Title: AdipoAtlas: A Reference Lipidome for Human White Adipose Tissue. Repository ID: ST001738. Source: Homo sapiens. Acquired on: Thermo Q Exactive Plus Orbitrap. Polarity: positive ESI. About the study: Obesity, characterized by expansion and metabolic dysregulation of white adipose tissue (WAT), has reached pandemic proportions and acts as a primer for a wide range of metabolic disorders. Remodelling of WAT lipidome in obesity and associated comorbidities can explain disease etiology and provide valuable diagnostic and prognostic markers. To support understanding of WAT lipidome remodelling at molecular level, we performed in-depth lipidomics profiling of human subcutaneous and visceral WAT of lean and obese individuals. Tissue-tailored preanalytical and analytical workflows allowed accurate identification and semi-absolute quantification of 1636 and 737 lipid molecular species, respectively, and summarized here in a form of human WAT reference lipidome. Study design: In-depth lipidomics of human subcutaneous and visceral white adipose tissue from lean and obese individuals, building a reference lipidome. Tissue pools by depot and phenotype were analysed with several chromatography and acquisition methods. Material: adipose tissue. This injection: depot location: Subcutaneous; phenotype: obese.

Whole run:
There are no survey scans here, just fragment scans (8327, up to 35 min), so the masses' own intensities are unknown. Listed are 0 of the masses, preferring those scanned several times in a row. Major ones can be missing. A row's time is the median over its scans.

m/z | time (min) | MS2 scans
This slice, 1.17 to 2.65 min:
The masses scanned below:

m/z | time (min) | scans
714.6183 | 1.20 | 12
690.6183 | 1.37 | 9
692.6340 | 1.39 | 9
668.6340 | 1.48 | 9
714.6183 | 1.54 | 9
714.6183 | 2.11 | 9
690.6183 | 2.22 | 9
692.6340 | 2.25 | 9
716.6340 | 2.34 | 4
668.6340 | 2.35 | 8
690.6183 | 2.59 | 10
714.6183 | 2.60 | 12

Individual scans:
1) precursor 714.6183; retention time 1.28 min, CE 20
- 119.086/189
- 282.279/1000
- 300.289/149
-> Best ion formula, uncertain: C49H80NO2+. A better scan would help confirm this. (p = 0.70).
Fragment ions: 119.086: C9H11+ | 282.279: C18H36NO+ | 300.289: C18H38NO2+

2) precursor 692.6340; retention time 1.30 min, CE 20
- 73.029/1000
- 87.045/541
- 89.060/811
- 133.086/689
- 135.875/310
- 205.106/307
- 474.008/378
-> Best ion formula, uncertain: C47H82NO2+. A better scan would help confirm this. (p = 0.72).
Fragment ions: 73.029: C3H5O2+ | 87.045: C4H7O2+

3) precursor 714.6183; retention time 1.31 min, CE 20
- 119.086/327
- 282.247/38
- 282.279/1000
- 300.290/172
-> Best ion formula, uncertain: C49H80NO2+. A better scan would help confirm this. (p = 0.70).
Fragment ions: 119.086: C9H11+ | 282.279: C18H36NO+ | 300.290: C18H38NO2+

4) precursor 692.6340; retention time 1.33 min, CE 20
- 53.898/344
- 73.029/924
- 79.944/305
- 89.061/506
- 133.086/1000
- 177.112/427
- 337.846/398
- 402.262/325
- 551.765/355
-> Best ion formula, uncertain: C47H82NO2+. A better scan would help confirm this. Some main peaks are unassigned, so the spectrum may be mixed.

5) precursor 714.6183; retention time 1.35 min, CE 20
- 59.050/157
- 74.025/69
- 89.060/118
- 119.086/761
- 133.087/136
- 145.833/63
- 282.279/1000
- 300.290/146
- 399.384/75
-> Best ion formula, uncertain: C49H80NO2+. A better scan would help confirm this. (p = 0.70).
Fragment ions: 59.050: C3H7O+ | 119.086: C9H11+ | 282.279: C18H36NO+ | 300.290: C18H38NO2+

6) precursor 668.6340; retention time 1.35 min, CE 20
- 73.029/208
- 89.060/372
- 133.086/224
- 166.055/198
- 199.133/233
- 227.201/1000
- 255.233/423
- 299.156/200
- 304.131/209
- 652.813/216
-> A weak lead: CE 18:1, C45H78O2, [M+NH4]+. (p = 0.65).
Fragment ions: 73.029: C3H5O2+ | 227.201: C14H27O2+ | 255.233: C16H31O2+

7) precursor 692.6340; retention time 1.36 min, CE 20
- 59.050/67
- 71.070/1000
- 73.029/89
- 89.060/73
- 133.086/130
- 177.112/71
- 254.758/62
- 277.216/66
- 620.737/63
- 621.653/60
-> Best ion formula, uncertain: C47H82NO2+. A better scan would help confirm this. Some main peaks are unassigned, so the spectrum may be mixed.

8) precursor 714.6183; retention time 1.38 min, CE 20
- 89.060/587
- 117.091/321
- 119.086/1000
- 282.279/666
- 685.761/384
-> Best ion formula, uncertain: C49H80NO2+. A better scan would help confirm this. (p = 0.70).
Fragment ions: 117.091: C6H13O2+ | 119.086: C9H11+ | 282.279: C18H36NO+

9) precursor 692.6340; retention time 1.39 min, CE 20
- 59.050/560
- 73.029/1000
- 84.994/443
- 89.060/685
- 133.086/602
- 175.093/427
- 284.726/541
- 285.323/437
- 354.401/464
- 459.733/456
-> Best ion formula, uncertain: C47H82NO2+. A better scan would help confirm this. Some main peaks are unassigned, so the spectrum may be mixed.

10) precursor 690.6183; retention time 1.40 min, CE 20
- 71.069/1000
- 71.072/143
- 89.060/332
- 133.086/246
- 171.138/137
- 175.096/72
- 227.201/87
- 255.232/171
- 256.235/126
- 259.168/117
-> Best ion formula, uncertain: C47H80NO2+. A better scan would help confirm this. Some main peaks are unassigned, so the spectrum may be mixed.

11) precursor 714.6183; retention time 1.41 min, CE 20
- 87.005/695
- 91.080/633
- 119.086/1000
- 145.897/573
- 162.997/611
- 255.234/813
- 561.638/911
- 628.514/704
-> Best ion formula, uncertain: C49H80NO2+. A better scan would help confirm this. Some main peaks are unassigned, so the spectrum may be mixed.

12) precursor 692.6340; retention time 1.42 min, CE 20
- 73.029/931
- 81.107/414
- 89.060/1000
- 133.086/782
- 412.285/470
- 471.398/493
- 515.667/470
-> Best ion formula, uncertain: C47H82NO2+. A better scan would help confirm this. Some main peaks are unassigned, so the spectrum may be mixed.

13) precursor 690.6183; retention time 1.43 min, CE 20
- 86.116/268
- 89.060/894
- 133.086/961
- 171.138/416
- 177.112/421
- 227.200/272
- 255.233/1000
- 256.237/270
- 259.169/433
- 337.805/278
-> Best ion formula, uncertain: C47H80NO2+. A better scan would help confirm this. (p = 0.73).
Structure candidates for C47H76O2 [M+NH4]+, most likely first: 23% CCC=CCC=CCC=CCC=CCCCCCC(=O)OC1CCC2(C)C(=CCC3C2CCC2(C)C(C(C)CCC(C)C(C)C)CCC32)C1 | 8% SE 29:1/18:4, CCC=CCC=CCC=CCC=CCCCCC(=O)OC1CCC2(C)C(=CCC3C2CCC2(C)C(C(C)CCC(CC)C(C)C)CCC32)C1 | 69% other
Fragment ions: 171.138: C10H19O2+ | 227.200: C14H27O2+ | 255.233: C16H31O2+ | 259.169: C17H23O2+

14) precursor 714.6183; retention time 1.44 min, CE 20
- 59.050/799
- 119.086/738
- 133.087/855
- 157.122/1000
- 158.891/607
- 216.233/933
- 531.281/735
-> Best ion formula, uncertain: C47H81NNaO2+. This ion alone may not settle the call. (p = 0.72).
Fragment ions: 59.050: C3H7O+ | 119.086: C9H11+ | 216.233: C13H30NO+

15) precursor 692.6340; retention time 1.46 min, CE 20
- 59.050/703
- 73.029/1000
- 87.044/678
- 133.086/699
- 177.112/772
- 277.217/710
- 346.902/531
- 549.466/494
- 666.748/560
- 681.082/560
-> Best ion formula, uncertain: C47H82NO2+. (p = 0.74).
Fragment ions: 59.050: C3H7O+ | 73.029: C3H5O2+ | 87.044: C4H7O2+ | 277.217: C18H29O2+ | 549.466: C38H61O2+

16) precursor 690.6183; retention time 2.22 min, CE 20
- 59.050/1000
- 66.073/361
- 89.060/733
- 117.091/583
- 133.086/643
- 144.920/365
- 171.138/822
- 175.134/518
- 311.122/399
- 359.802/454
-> Best ion formula, uncertain: C47H80NO2+. (p = 0.60).
Structure candidates for C47H76O2 [M+NH4]+, most likely first: 17% CCC=CCC=CCC=CCC=CCCCCCC(=O)OC1CCC2(C)C(=CCC3C2CCC2(C)C(C(C)CCC(C)C(C)C)CCC32)C1 | 8% SE 29:1/18:4, CCC=CCC=CCC=CCC=CCCCCC(=O)OC1CCC2(C)C(=CCC3C2CCC2(C)C(C(C)CCC(CC)C(C)C)CCC32)C1 | 75% other
Fragment ions: 59.050: C3H7O+ | 117.091: C6H13O2+ | 171.138: C10H19O2+

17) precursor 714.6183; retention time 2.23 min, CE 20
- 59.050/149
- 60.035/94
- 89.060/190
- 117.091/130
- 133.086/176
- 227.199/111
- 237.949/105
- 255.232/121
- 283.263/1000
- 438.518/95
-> Best ion formula, uncertain: C47H81NNaO2+. This ion alone may not settle the call. (p = 0.64).
Fragment ions: 59.050: C3H7O+ | 117.091: C6H13O2+ | 227.199: C14H27O2+ | 255.232: C16H31O2+ | 283.263: C18H35O2+

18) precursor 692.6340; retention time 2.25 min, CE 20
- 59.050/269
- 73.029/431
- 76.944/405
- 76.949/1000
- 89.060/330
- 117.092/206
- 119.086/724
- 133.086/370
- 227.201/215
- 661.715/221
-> Best ion formula, uncertain: C47H82NO2+.

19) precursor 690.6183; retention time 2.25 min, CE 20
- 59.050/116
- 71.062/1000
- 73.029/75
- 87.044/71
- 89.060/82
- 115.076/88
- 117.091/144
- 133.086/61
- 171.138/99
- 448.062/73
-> Best ion formula, uncertain: C47H80NO2+. A better scan would help confirm this.

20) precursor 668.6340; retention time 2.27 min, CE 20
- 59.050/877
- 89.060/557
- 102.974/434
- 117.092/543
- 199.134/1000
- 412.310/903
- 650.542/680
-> Best ion formula, uncertain: C45H82NO2+. (p = 0.55).
Fragment ions: 59.050: C3H7O+ | 117.092: C6H13O2+

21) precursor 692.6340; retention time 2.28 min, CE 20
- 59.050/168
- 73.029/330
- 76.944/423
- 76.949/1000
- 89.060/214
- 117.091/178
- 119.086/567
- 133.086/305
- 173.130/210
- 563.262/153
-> Best ion formula, uncertain: C47H82NO2+.

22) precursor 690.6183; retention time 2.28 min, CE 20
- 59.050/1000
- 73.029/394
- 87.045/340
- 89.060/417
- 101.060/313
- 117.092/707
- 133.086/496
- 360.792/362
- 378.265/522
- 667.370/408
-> Best ion formula, uncertain: C47H80NO2+. (p = 0.60).
Structure candidates for C47H76O2 [M+NH4]+, most likely first: 18% CCC=CCC=CCC=CCC=CCCCCCC(=O)OC1CCC2(C)C(=CCC3C2CCC2(C)C(C(C)CCC(C)C(C)C)CCC32)C1 | 8% SE 29:1/18:4, CCC=CCC=CCC=CCC=CCCCCC(=O)OC1CCC2(C)C(=CCC3C2CCC2(C)C(C(C)CCC(CC)C(C)C)CCC32)C1 | 74% other
Fragment ions: 59.050: C3H7O+ | 73.029: C3H5O2+ | 87.045: C4H7O2+ | 101.060: C5H9O2+ | 117.092: C6H13O2+

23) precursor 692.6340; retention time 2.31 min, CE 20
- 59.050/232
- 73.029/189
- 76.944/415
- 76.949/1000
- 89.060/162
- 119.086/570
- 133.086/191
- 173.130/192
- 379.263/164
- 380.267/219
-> Best ion formula, uncertain: C47H82NO2+.

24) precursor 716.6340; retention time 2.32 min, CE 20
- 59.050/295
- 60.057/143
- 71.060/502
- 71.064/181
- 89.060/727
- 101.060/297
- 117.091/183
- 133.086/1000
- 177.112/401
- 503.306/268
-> Best ion formula, uncertain: C42H86NO7+. The call may need more than this one scan. (p = 0.53).
Fragment ions: 59.050: C3H7O+ | 101.060: C5H9O2+ | 117.091: C6H13O2+

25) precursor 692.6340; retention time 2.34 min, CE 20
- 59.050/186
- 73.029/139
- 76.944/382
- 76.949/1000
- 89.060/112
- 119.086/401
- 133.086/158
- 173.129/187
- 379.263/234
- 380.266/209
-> Best ion formula, uncertain: C47H82NO2+.

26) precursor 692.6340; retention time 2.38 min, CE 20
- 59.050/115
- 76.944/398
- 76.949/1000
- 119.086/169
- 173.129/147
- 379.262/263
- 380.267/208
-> Best ion formula, uncertain: C47H82NO2+.

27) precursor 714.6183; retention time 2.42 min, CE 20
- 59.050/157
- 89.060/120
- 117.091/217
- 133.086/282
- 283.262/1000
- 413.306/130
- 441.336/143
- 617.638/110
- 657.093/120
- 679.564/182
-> Best ion formula, uncertain: C47H81NNaO2+. This ion alone may not settle the call. (p = 0.50).
Fragment ions: 59.050: C3H7O+ | 117.091: C6H13O2+ | 283.262: C18H35O2+

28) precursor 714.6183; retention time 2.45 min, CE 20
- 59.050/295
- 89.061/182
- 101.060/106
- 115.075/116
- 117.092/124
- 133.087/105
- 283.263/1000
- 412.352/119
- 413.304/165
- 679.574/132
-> Best ion formula, uncertain: C47H81NNaO2+. This ion alone may not settle the call. (p = 0.62).
Fragment ions: 59.050: C3H7O+ | 101.060: C5H9O2+ | 115.075: C6H11O2+ | 117.092: C6H13O2+ | 283.263: C18H35O2+ | 412.352: C26H47NNaO+

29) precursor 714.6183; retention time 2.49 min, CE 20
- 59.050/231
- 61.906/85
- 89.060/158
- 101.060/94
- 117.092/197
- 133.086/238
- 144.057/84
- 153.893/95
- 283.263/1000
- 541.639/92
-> Best ion formula, uncertain: C47H81NNaO2+. This ion alone may not settle the call. (p = 0.64).
Fragment ions: 59.050: C3H7O+ | 101.060: C5H9O2+ | 117.092: C6H13O2+ | 283.263: C18H35O2+

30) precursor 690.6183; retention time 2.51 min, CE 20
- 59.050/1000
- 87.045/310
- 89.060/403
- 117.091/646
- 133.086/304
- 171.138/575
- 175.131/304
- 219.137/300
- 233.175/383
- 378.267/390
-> Best ion formula, uncertain: C47H80NO2+. (p = 0.60).
Fragment ions: 59.050: C3H7O+ | 87.045: C4H7O2+ | 117.091: C6H13O2+ | 171.138: C10H19O2+ | 219.137: C14H19O2+

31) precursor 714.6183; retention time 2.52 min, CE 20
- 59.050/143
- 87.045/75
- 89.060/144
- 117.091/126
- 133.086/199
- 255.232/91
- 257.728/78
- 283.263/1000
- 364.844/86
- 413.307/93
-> Best ion formula, uncertain: C47H81NNaO2+. This ion alone may not settle the call. (p = 0.67).
Fragment ions: 59.050: C3H7O+ | 87.045: C4H7O2+ | 117.091: C6H13O2+ | 255.232: C16H31O2+ | 283.263: C18H35O2+

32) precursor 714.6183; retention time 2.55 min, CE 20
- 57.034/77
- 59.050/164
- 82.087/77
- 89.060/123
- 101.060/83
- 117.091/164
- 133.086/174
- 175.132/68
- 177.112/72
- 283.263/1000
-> Best ion formula, uncertain: C47H81NNaO2+. This ion alone may not settle the call. (p = 0.64).
Fragment ions: 57.034: C3H5O+ | 59.050: C3H7O+ | 101.060: C5H9O2+ | 117.091: C6H13O2+ | 283.263: C18H35O2+

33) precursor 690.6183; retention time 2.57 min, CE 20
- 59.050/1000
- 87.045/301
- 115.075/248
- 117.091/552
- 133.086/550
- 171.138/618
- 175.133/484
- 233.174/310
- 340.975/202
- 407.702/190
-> Best ion formula, uncertain: C47H80NO2+. (p = 0.60).
Structure candidates for C47H76O2 [M+NH4]+, most likely first: 18% CCC=CCC=CCC=CCC=CCCCCCC(=O)OC1CCC2(C)C(=CCC3C2CCC2(C)C(C(C)CCC(C)C(C)C)CCC32)C1 | 8% SE 29:1/18:4, CCC=CCC=CCC=CCC=CCCCCC(=O)OC1CCC2(C)C(=CCC3C2CCC2(C)C(C(C)CCC(CC)C(C)C)CCC32)C1 | 74% other
Fragment ions: 59.050: C3H7O+ | 87.045: C4H7O2+ | 115.075: C6H11O2+ | 117.091: C6H13O2+ | 171.138: C10H19O2+

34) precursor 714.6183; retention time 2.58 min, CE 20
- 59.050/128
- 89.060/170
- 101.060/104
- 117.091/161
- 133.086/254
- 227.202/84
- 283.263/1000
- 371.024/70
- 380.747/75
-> Best ion formula, uncertain: C47H81NNaO2+. This ion alone may not settle the call. (p = 0.64).
Fragment ions: 59.050: C3H7O+ | 101.060: C5H9O2+ | 117.091: C6H13O2+ | 227.202: C14H27O2+ | 283.263: C18H35O2+

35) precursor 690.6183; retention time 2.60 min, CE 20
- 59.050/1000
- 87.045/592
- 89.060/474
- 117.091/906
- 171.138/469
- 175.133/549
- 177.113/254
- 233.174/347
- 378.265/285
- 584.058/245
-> Best ion formula, uncertain: C47H80NO2+. (p = 0.60).
Structure candidates for C47H76O2 [M+NH4]+, most likely first: 19% CCC=CCC=CCC=CCC=CCCCCCC(=O)OC1CCC2(C)C(=CCC3C2CCC2(C)C(C(C)CCC(C)C(C)C)CCC32)C1 | 8% SE 29:1/18:4, CCC=CCC=CCC=CCC=CCCCCC(=O)OC1CCC2(C)C(=CCC3C2CCC2(C)C(C(C)CCC(CC)C(C)C)CCC32)C1 | 73% other
Fragment ions: 59.050: C3H7O+ | 87.045: C4H7O2+ | 117.091: C6H13O2+ | 171.138: C10H19O2+

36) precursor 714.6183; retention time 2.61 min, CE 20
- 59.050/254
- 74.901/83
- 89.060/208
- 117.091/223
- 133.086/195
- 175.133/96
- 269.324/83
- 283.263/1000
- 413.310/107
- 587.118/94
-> Best ion formula, uncertain: C47H81NNaO2+. This ion alone may not settle the call. (p = 0.52).
Fragment ions: 59.050: C3H7O+ | 117.091: C6H13O2+ | 283.263: C18H35O2+

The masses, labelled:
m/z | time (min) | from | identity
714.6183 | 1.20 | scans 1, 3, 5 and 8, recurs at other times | tentatively C49H80NO2+ (perhaps background, or a peak's tail)
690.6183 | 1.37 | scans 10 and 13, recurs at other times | tentatively C47H80NO2+ (the spectrum may be mixed) (perhaps background, or a peak's tail)
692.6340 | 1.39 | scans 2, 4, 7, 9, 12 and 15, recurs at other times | tentatively C47H82NO2+ (perhaps background, or a peak's tail)
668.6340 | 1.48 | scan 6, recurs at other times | tentatively CE 18:1, C45H78O2 [M+NH4]+ (perhaps background, or a peak's tail)
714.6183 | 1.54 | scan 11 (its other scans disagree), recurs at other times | tentatively C49H80NO2+ (the spectrum may be mixed) (perhaps background, or a peak's tail)
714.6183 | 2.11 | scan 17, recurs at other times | tentatively C47H81NNaO2+ (perhaps background, or a peak's tail)
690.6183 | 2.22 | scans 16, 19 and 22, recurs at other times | tentatively C47H80NO2+ (perhaps background, or a peak's tail)
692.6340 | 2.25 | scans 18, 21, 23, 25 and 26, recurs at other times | tentatively C47H82NO2+ (perhaps background, or a peak's tail)
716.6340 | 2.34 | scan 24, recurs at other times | tentatively C42H86NO7+ (perhaps background, or a peak's tail)
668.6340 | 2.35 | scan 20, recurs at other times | tentatively C45H82NO2+ (perhaps background, or a peak's tail)
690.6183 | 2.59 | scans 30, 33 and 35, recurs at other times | tentatively C47H80NO2+ (perhaps background, or a peak's tail)
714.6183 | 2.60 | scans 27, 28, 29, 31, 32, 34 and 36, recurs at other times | tentatively C47H81NNaO2+ (perhaps background, or a peak's tail)